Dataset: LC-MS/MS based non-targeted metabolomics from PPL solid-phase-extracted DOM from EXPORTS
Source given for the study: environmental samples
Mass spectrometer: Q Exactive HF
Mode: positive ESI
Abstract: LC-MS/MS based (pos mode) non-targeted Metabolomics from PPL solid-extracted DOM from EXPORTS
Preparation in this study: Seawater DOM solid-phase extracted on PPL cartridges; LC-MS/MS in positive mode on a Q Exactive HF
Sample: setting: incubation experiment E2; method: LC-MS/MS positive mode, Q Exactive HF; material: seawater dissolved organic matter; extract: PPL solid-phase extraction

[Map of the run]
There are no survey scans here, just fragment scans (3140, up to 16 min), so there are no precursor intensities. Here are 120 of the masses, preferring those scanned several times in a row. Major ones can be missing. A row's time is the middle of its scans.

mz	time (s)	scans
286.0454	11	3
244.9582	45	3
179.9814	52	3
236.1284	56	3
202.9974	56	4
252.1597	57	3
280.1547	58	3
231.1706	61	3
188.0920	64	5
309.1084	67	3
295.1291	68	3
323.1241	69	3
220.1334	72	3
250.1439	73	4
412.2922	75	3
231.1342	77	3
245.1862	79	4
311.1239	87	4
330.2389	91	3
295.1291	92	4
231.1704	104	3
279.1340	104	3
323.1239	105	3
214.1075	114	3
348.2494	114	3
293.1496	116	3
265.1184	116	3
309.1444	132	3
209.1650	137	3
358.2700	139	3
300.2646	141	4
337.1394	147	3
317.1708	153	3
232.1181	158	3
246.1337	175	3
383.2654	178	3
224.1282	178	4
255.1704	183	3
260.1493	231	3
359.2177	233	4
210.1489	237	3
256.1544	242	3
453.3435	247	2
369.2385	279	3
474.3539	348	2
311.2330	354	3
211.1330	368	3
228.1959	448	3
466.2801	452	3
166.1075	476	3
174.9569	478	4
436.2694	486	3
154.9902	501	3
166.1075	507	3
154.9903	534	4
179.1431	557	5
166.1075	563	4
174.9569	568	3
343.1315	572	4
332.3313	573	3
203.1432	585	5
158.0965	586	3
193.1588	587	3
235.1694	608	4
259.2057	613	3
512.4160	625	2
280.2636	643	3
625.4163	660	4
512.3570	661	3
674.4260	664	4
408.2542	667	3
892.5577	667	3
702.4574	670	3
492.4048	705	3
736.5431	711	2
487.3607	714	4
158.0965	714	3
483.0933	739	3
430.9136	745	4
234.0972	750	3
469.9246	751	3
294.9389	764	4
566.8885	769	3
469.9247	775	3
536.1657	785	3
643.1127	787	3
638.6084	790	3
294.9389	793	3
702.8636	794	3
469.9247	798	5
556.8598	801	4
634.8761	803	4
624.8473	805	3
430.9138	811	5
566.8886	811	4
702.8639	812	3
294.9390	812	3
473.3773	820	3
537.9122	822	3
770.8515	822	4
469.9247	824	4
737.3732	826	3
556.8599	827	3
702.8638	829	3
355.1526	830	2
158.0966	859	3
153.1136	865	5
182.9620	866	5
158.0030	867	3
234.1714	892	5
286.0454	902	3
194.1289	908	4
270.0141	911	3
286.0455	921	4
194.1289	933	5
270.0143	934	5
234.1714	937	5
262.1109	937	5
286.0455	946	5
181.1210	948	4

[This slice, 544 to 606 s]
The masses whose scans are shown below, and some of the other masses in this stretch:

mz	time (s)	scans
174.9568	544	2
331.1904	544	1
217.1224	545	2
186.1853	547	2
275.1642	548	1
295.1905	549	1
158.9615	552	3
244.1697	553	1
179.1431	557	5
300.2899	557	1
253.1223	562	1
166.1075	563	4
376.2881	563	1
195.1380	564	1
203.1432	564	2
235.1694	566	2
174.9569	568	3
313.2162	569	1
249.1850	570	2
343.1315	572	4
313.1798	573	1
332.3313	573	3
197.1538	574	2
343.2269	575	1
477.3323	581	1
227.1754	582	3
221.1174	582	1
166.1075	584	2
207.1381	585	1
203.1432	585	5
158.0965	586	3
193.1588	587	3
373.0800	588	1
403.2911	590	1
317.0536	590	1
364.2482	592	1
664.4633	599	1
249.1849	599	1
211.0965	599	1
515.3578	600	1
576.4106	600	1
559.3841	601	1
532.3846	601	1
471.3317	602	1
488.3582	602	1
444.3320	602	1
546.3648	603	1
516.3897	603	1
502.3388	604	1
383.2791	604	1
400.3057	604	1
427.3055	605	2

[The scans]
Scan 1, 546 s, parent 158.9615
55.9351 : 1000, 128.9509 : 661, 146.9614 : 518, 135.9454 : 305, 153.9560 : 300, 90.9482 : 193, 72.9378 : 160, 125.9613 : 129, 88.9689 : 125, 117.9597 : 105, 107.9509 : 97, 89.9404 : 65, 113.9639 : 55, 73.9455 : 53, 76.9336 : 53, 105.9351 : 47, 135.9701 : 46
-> Likely salt cluster ion. (p = 0.80)

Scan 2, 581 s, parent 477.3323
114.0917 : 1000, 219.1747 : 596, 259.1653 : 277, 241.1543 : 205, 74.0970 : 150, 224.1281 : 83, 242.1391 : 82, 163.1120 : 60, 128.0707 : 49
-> Tentative composition C27H45N2O5+. (p = 0.59).
Assigned peaks: 259.1653: C12H23N2O4+; 242.1391: C12H20NO4+; 224.1281: C12H18NO3+; 219.1747: C15H23O+; 163.1120: C11H15O+; 128.0707: C6H10NO2+; 114.0917: C6H12NO+; 74.0970: C4H12N+

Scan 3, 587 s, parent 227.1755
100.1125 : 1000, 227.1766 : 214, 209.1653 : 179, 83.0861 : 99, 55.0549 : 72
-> Tentatively 1,8-diazacyclotetradecane-2,7-dione, O=C1CCCCC(=O)NCCCCCCN1 (C12H22N2O2, [M+H]+). (p = 0.61).
Structure candidates for C12H22N2O2 [M+H]+, most likely first: 1,8-diazacyclotetradecane-2,7-dione, O=C1CCCCC(=O)NCCCCCCN1 0.61; none of these 0.39
Assigned peaks: 227.1766: C12H23N2O2+ precursor; 209.1653: C12H21N2O+ (loss of H2O); 100.1125: C6H14N+; 83.0861: C6H11+; 55.0549: C4H7+

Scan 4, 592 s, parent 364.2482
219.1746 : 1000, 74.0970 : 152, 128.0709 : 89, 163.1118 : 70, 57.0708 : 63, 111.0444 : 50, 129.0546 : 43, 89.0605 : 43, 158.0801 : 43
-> C21H34NO4+; most likely C21H33NO4 as [M+H]+. No structure assigned. (p = 0.74).
Assigned peaks: 219.1746: C15H23O+; 163.1118: C11H15O+; 129.0546: C6H9O3+; 128.0709: C6H10NO2+; 111.0444: C6H7O2+; 74.0970: C4H12N+; 57.0708: C4H9+

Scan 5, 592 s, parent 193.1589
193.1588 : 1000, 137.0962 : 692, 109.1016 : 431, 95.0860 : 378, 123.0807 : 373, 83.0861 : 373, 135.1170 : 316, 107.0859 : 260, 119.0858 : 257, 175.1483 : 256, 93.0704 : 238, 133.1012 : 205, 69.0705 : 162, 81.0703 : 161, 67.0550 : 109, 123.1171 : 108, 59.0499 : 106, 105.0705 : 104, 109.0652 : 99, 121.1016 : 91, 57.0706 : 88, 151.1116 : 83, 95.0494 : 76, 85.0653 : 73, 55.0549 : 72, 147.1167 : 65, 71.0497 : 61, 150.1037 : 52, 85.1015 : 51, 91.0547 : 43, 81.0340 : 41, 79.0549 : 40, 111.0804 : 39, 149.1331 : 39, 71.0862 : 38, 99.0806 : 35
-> Level 3: related to the [M+H]+ ion of Nootkatone, C=C(C)C1CCC2=CC(=O)CC(C)C2(C)C1, with -C2H2 (-26.0157 Da). 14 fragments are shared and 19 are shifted. Ion C13H21O+, neutral C13H20O. Likely change: C2H2 fewer. The scaffold is a hypothesis.
Assigned peaks: 193.1588: C13H21O+ precursor; 175.1483: C13H19+ (loss of H2O); 151.1116: C10H15O+ (loss of C3H6); 149.1331: C11H17+ (loss of C2H4O); 147.1167: C11H15+ (loss of C2H6O); 137.0962: C9H13O+ (loss of C4H8); 135.1170: C10H15+ (loss of C3H6O); 133.1012: C10H13+ (loss of C3H8O); 123.1171: C9H15+ (loss of C4H6O); 123.0807: C8H11O+ (loss of C5H10); 121.1016: C9H13+ (loss of C4H8O); 119.0858: C9H11+ (loss of C4H10O); 111.0804: C7H11O+ (loss of C6H10); 109.1016: C8H13+ (loss of C5H8O); 109.0652: C7H9O+ (loss of C6H12); 107.0859: C8H11+ (loss of C5H10O); 105.0705: C8H9+ (loss of C5H12O); 99.0806: C6H11O+ (loss of C7H10); 95.0860: C7H11+ (loss of C6H10O); 95.0494: C6H7O+ (loss of C7H14); 93.0704: C7H9+; 85.0653: C5H9O+; 83.0861: C6H11+; 81.0703: C6H9+; 79.0549: C6H7+; 71.0497: C4H7O+; 69.0705: C5H9+; 67.0550: C5H7+; 57.0706: C4H9+; 55.0549: C4H7+

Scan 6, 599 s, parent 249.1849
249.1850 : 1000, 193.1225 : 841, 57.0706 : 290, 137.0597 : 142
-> [M+H]+ of C16H24O2, probably 3',5'-Bis(tert-butyl)-4'-hydroxyacetophenone, CC(=O)c1cc(C(C)(C)C)c(O)c(C(C)(C)C)c1. (p = 0.74).
Structure candidates for C16H24O2 [M+H]+, most likely first: 3',5'-Bis(tert-butyl)-4'-hydroxyacetophenone, CC(=O)c1cc(C(C)(C)C)c(O)c(C(C)(C)C)c1 0.74; 1-(3,5-ditert-butyl-2-hydroxyphenyl)ethanone, CC(=O)c1cc(C(C)(C)C)cc(C(C)(C)C)c1O 0.03; 7-tert-butyl-2,2,8-trimethyl-3,4-dihydrochromen-6-ol, Cc1c2c(cc(O)c1C(C)(C)C)CCC(C)(C)O2 0.03; none of these 0.20
Assigned peaks: 249.1850: C16H25O2+ precursor; 193.1225: C12H17O2+ (loss of C4H8); 137.0597: C8H9O2+; 57.0706: C4H9+

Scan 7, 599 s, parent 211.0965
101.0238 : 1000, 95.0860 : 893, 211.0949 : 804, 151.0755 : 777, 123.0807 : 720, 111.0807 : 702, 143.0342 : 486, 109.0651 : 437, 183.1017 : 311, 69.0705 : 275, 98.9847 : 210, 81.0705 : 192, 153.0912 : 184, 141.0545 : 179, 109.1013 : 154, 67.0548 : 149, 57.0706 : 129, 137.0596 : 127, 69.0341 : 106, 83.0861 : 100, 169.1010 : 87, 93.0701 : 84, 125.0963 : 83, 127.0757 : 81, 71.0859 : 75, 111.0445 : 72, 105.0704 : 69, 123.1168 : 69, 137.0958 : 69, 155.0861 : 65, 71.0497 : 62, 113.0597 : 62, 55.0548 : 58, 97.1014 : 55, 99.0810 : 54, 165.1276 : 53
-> Losses from the precursor: CO to 183.1017, C2H4O2 to 151.0755, C5H8 to 143.0342. Candidate ion formulas, none certain: C11H15O4+ 0.82. The first would be C11H14O4 as [M+H]+. Under C11H15O4+: fragments: 183.1017 C10H15O3+, 153.0912 C9H13O2+, 151.0755 C9H11O2+, 143.0342 C6H7O4+, 141.0545 C7H9O3+, 137.0958 C9H13O+, 137.0596 C8H9O2+, 127.0757 C7H11O2+, 125.0963 C8H13O+, 123.1168 C9H15+, 123.0807 C8H11O+, 113.0597 C6H9O2+, 111.0807 C7H11O+, 111.0445 C6H7O2+, 109.1013 C8H13+, 109.0651 C7H9O+, 105.0704 C8H9+, 101.0238 C4H5O3+, 99.0810 C6H11O+, 97.1014 C7H13+, 95.0860 C7H11+, 93.0701 C7H9+, 83.0861 C6H11+, 81.0705 C6H9+, 71.0859 C5H11+, 71.0497 C4H7O+, 69.0705 C5H9+, 69.0341 C4H5O+, 67.0548 C5H7+, 57.0706 C4H9+, 55.0548 C4H7+. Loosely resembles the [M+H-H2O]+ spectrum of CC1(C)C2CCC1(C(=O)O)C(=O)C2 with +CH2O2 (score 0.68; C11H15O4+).

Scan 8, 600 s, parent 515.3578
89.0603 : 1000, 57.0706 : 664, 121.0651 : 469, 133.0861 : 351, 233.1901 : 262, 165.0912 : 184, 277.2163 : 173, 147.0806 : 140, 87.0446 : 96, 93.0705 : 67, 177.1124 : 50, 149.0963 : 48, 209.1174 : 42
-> [M+H]+ of C28H50O8, probably CC(C)(C)CC(C)(C)c1ccc(OCCOCCOCCOCCOCCOCCOCCO)cc1. (p = 0.72). Class: Benzene and substituted derivatives.
Structure candidates for C28H50O8 [M+H]+, most likely first: CC(C)(C)CC(C)(C)c1ccc(OCCOCCOCCOCCOCCOCCOCCO)cc1 0.72; none of these 0.28
Assigned peaks: 277.2163: C18H29O2+; 233.1901: C16H25O+; 209.1174: C12H17O3+; 165.0912: C10H13O2+; 149.0963: C10H13O+; 147.0806: C10H11O+; 121.0651: C8H9O+; 93.0705: C7H9+; 87.0446: C4H7O2+; 57.0706: C4H9+

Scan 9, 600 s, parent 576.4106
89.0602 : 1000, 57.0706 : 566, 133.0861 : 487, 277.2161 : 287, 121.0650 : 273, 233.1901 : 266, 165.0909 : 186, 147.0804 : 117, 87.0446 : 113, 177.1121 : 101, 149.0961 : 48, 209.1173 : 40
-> Tentatively Anapoe-X-114, CC(C)(C)CC(C)(C)c1ccc(OCCOCCOCCOCCOCCOCCOCCOCCO)cc1 (C30H54O9, [M+NH4]+). (p = 0.53).
Structure candidates for C30H54O9 [M+NH4]+, most likely first: Anapoe-X-114, CC(C)(C)CC(C)(C)c1ccc(OCCOCCOCCOCCOCCOCCOCCOCCO)cc1 0.53; CCCCCCCCc1ccc(OCCOCCOCCOCCOCCOCCOCCOCCO)cc1 0.11; none of these 0.36
Assigned peaks: 233.1901: C16H25O+; 209.1173: C12H17O3+; 177.1121: C8H17O4+; 165.0909: C10H13O2+; 149.0961: C10H13O+; 147.0804: C10H11O+; 133.0861: C6H13O3+; 121.0650: C8H9O+; 89.0602: C4H9O2+; 87.0446: C4H7O2+; 57.0706: C4H9+

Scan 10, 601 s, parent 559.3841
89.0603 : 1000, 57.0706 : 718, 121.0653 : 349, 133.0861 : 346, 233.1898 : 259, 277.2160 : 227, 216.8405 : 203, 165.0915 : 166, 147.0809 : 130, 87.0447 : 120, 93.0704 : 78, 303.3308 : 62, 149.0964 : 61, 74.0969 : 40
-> Elutes with scan 9, and the two masses fit one molecule, C30H54O9, as [M+NH4]+ there and [M+H]+ here. Tentatively Anapoe-X-114, CC(C)(C)CC(C)(C)c1ccc(OCCOCCOCCOCCOCCOCCOCCOCCO)cc1 (C30H54O9, [M+H]+). (p = 0.70). Class: Benzene and substituted derivatives.
Structure candidates for C30H54O9 [M+H]+, most likely first: Anapoe-X-114, CC(C)(C)CC(C)(C)c1ccc(OCCOCCOCCOCCOCCOCCOCCOCCO)cc1 0.70; none of these 0.30
Assigned peaks: 233.1898: C16H25O+; 165.0915: C10H13O2+; 149.0964: C10H13O+; 147.0809: C10H11O+; 133.0861: C6H13O3+; 121.0653: C8H9O+; 93.0704: C7H9+; 89.0603: C4H9O2+; 87.0447: C4H7O2+; 57.0706: C4H9+

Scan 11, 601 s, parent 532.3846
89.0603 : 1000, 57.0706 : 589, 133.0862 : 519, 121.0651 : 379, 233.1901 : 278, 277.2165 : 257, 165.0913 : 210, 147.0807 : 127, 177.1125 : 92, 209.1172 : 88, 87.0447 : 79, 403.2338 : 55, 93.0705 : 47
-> Appears at about the same time as scan 8, and together they fit one molecule, C28H50O8, as [M+H]+ there and [M+NH4]+ here. [M+NH4]+ of C28H50O8, probably CC(C)(C)CC(C)(C)c1ccc(OCCOCCOCCOCCOCCOCCOCCO)cc1. (p = 0.78). Class: Benzene and substituted derivatives.
Structure candidates for C28H50O8 [M+NH4]+, most likely first: CC(C)(C)CC(C)(C)c1ccc(OCCOCCOCCOCCOCCOCCOCCO)cc1 0.78; none of these 0.22
Assigned peaks: 403.2338: C20H35O8+; 277.2165: C18H29O2+; 233.1901: C16H25O+; 209.1172: C12H17O3+; 165.0913: C10H13O2+; 147.0807: C10H11O+; 121.0651: C8H9O+; 93.0705: C7H9+; 87.0447: C4H7O2+; 57.0706: C4H9+

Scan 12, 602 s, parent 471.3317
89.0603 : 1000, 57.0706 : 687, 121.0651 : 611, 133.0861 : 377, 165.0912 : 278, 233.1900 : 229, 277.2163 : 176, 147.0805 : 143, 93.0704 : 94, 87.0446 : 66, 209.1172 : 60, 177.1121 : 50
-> [M+H]+ of C26H46O7, probably CC(C)(C)CC(C)(C)c1ccc(OCCOCCOCCOCCOCCOCCO)cc1. (p = 0.77). Class: Benzene and substituted derivatives.
Structure candidates for C26H46O7 [M+H]+, most likely first: CC(C)(C)CC(C)(C)c1ccc(OCCOCCOCCOCCOCCOCCO)cc1 0.77; none of these 0.23
Assigned peaks: 277.2163: C18H29O2+; 233.1900: C16H25O+; 209.1172: C12H17O3+; 165.0912: C10H13O2+; 147.0805: C10H11O+; 121.0651: C8H9O+; 93.0704: C7H9+; 87.0446: C4H7O2+; 57.0706: C4H9+

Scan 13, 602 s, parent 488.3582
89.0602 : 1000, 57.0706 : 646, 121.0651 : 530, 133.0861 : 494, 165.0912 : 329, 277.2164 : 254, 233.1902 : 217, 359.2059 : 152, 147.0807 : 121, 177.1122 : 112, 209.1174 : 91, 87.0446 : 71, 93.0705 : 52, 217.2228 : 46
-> Comes out with scan 12, and together they fit one molecule, C26H46O7, as [M+H]+ there and [M+NH4]+ here. [M+NH4]+ of C26H46O7, probably CC(C)(C)CC(C)(C)c1ccc(OCCOCCOCCOCCOCCOCCO)cc1. (p = 0.78).
Structure candidates for C26H46O7 [M+NH4]+, most likely first: CC(C)(C)CC(C)(C)c1ccc(OCCOCCOCCOCCOCCOCCO)cc1 0.78; none of these 0.22
Assigned peaks: 233.1902: C16H25O+; 209.1174: C12H17O3+; 165.0912: C10H13O2+; 147.0807: C10H11O+; 121.0651: C8H9O+; 93.0705: C7H9+; 87.0446: C4H7O2+; 57.0706: C4H9+

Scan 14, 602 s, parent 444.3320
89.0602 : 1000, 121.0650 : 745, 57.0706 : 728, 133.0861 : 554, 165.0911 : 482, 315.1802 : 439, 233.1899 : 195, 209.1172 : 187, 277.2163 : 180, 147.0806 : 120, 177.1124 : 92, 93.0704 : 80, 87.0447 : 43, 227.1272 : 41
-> [M+NH4]+ of C24H42O6, probably CC(C)(C)CC(C)(C)c1ccc(OCCOCCOCCOCCOCCO)cc1. (p = 0.77).
Structure candidates for C24H42O6 [M+NH4]+, most likely first: CC(C)(C)CC(C)(C)c1ccc(OCCOCCOCCOCCOCCO)cc1 0.77; none of these 0.23
Assigned peaks: 233.1899: C16H25O+; 209.1172: C12H17O3+; 165.0911: C10H13O2+; 147.0806: C10H11O+; 121.0650: C8H9O+; 93.0704: C7H9+; 87.0447: C4H7O2+; 57.0706: C4H9+

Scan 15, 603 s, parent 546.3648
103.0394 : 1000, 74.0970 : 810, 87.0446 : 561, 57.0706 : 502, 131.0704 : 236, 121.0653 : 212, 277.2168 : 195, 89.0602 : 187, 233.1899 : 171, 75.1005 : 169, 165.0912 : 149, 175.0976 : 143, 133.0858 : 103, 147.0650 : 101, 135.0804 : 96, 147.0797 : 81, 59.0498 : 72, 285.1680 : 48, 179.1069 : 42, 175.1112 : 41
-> The ion is C28H52NO9+. (p = 1.00).
Assigned peaks: 277.2168: C18H29O2+; 233.1899: C16H25O+; 179.1069: C11H15O2+; 175.0976: C8H15O4+; 165.0912: C10H13O2+; 147.0650: C6H11O4+; 135.0804: C9H11O+; 133.0858: C6H13O3+; 131.0704: C6H11O3+; 121.0653: C8H9O+; 103.0394: C4H7O3+; 89.0602: C4H9O2+; 87.0446: C4H7O2+; 59.0498: C3H7O+; 57.0706: C4H9+

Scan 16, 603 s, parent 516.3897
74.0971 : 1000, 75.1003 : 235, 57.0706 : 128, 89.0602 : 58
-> Tentative composition C28H54NO7+. (p = 0.78).
Assigned peaks: 57.0706: C4H9+

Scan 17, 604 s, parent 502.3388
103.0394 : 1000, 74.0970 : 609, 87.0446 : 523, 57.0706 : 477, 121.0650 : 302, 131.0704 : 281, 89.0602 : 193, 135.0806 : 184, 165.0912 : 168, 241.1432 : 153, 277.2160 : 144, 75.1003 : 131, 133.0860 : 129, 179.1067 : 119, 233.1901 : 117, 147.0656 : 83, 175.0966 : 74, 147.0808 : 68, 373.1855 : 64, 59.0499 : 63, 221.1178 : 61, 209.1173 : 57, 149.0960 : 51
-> Tentative composition C26H48NO8+. (p = 0.83).
Assigned peaks: 233.1901: C16H25O+; 221.1178: C13H17O3+; 209.1173: C12H17O3+; 179.1067: C11H15O2+; 175.0966: C8H15O4+; 165.0912: C10H13O2+; 149.0960: C10H13O+; 147.0808: C10H11O+; 147.0656: C6H11O4+; 135.0806: C9H11O+; 133.0860: C6H13O3+; 131.0704: C6H11O3+; 121.0650: C8H9O+; 103.0394: C4H7O3+; 89.0602: C4H9O2+; 87.0446: C4H7O2+; 59.0499: C3H7O+; 57.0706: C4H9+

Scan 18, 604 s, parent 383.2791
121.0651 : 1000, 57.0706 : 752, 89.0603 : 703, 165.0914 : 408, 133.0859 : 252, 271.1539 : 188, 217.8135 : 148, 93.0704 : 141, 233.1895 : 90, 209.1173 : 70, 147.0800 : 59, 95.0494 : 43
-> [M+H]+ of C22H38O5, probably Triton X-45(n=4), CC(C)(C)CC(C)(C)c1ccc(OCCOCCOCCOCCO)cc1. (p = 0.76). Class: Benzene and substituted derivatives.
Structure candidates for C22H38O5 [M+H]+, most likely first: Triton X-45(n=4), CC(C)(C)CC(C)(C)c1ccc(OCCOCCOCCOCCO)cc1 0.76; none of these 0.24
Assigned peaks: 209.1173: C12H17O3+; 165.0914: C10H13O2+; 147.0800: C10H11O+; 121.0651: C8H9O+; 95.0494: C6H7O+; 93.0704: C7H9+; 57.0706: C4H9+

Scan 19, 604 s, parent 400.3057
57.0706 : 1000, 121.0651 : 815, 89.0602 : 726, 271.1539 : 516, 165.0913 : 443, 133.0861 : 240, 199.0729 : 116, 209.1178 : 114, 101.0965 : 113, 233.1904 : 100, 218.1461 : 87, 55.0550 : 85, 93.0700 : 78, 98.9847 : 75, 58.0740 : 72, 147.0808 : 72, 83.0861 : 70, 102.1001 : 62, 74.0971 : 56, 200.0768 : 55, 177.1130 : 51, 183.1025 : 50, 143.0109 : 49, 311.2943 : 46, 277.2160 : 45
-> Elutes with scan 18, and together they fit one molecule, C22H38O5, as [M+H]+ there and [M+NH4]+ here. [M+NH4]+ of C22H38O5, probably Triton X-45(n=4), CC(C)(C)CC(C)(C)c1ccc(OCCOCCOCCOCCO)cc1. (p = 0.77).
Structure candidates for C22H38O5 [M+NH4]+, most likely first: Triton X-45(n=4), CC(C)(C)CC(C)(C)c1ccc(OCCOCCOCCOCCO)cc1 0.77; none of these 0.23
Assigned peaks: 209.1178: C12H17O3+; 183.1025: C10H15O3+; 165.0913: C10H13O2+; 147.0808: C10H11O+; 121.0651: C8H9O+; 101.0965: C6H13O+; 93.0700: C7H9+; 83.0861: C6H11+; 57.0706: C4H9+; 55.0550: C4H7+

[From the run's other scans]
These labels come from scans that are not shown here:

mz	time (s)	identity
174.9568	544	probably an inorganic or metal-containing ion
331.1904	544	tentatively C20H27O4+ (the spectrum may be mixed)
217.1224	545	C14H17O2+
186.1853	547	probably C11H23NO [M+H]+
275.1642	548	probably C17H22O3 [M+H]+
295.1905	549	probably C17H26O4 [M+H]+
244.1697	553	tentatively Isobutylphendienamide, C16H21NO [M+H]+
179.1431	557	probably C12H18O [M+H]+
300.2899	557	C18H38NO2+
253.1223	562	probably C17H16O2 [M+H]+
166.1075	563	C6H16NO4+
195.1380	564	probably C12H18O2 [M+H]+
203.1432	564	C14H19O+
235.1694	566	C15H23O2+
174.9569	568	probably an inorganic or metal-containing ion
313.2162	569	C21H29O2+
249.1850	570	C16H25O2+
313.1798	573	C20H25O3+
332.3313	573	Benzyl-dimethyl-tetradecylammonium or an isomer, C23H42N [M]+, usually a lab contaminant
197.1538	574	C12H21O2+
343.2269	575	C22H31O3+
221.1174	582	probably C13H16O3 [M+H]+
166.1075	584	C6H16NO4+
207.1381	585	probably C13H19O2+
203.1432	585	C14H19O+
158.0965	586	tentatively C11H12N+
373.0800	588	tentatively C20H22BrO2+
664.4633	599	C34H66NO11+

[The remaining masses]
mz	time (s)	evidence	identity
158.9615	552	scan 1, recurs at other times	probably a salt cluster ion (perhaps background, or a peak's tail)
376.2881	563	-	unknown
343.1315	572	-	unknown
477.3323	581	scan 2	tentatively C27H45N2O5+
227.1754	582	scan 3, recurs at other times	tentatively 1,8-diazacyclotetradecane-2,7-dione, C12H22N2O2 [M+H]+, usually a lab contaminant (perhaps background, or a peak's tail)
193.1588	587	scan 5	probably C13H20O [M+H]+
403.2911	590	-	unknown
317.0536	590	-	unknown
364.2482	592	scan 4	probably C21H33NO4 [M+H]+
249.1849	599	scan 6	likely 3',5'-Bis(tert-butyl)-4'-hydroxyacetophenone, C16H24O2 [M+H]+, usually a lab contaminant
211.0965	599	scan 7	unknown
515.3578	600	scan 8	likely CC(C)(C)CC(C)(C)c1ccc(OCCOCCOCCOCCOCCOCCOCCO)cc1, C28H50O8 [M+H]+, usually a lab contaminant
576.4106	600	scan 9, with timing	probably [M+NH4]+ of the molecule that gives 559.3841 (tentatively Anapoe-X-114), usually a lab contaminant
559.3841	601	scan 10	tentatively Anapoe-X-114, C30H54O9 [M+H]+, usually a lab contaminant
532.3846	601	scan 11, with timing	probably [M+NH4]+ of the molecule that gives 515.3578 (C28H50O8), usually a lab contaminant
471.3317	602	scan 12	likely CC(C)(C)CC(C)(C)c1ccc(OCCOCCOCCOCCOCCOCCO)cc1, C26H46O7 [M+H]+, usually a lab contaminant
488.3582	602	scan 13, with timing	probably [M+NH4]+ of the molecule that gives 471.3317 (C26H46O7), usually a lab contaminant
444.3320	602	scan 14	likely CC(C)(C)CC(C)(C)c1ccc(OCCOCCOCCOCCOCCO)cc1, C24H42O6 [M+NH4]+, usually a lab contaminant
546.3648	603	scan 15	C28H52NO9+
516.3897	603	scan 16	tentatively C28H54NO7+
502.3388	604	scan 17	tentatively C26H48NO8+
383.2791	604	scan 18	likely Triton X-45(n=4), C22H38O5 [M+H]+, usually a lab contaminant
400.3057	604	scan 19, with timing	probably [M+NH4]+ of the molecule that gives 383.2791 (likely Triton X-45(n=4)), usually a lab contaminant
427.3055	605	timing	probably [M+H]+ of the molecule that gives 444.3320 (likely CC(C)(C)CC(C)(C)c1ccc(OCCOCCOCCOCCOCCO)cc1), usually a lab contaminant

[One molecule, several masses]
- At 600 s, 2 masses probably come from one molecule, likely CC(C)(C)CC(C)(C)c1ccc(OCCOCCOCCOCCOCCOCCOCCO)cc1 (C28H50O8), usually a lab contaminant: 515.3578 [M+H]+ and 532.3846 [M+NH4]+.
- At 601 s, 2 masses probably come from one molecule, tentatively Anapoe-X-114 (C30H54O9), usually a lab contaminant: 559.3841 [M+H]+ and 576.4106 [M+NH4]+.
- At 602 s, 2 masses probably come from one molecule, likely CC(C)(C)CC(C)(C)c1ccc(OCCOCCOCCOCCOCCOCCO)cc1 (C26H46O7), usually a lab contaminant: 471.3317 [M+H]+ and 488.3582 [M+NH4]+.
- At 602 s, 2 masses probably come from one molecule, likely CC(C)(C)CC(C)(C)c1ccc(OCCOCCOCCOCCOCCO)cc1 (C24H42O6), usually a lab contaminant: 444.3320 [M+NH4]+ and 427.3055 [M+H]+.
- At 604 s, 2 masses probably come from one molecule, likely Triton X-45(n=4) (C22H38O5), usually a lab contaminant: 383.2791 [M+H]+ and 400.3057 [M+NH4]+.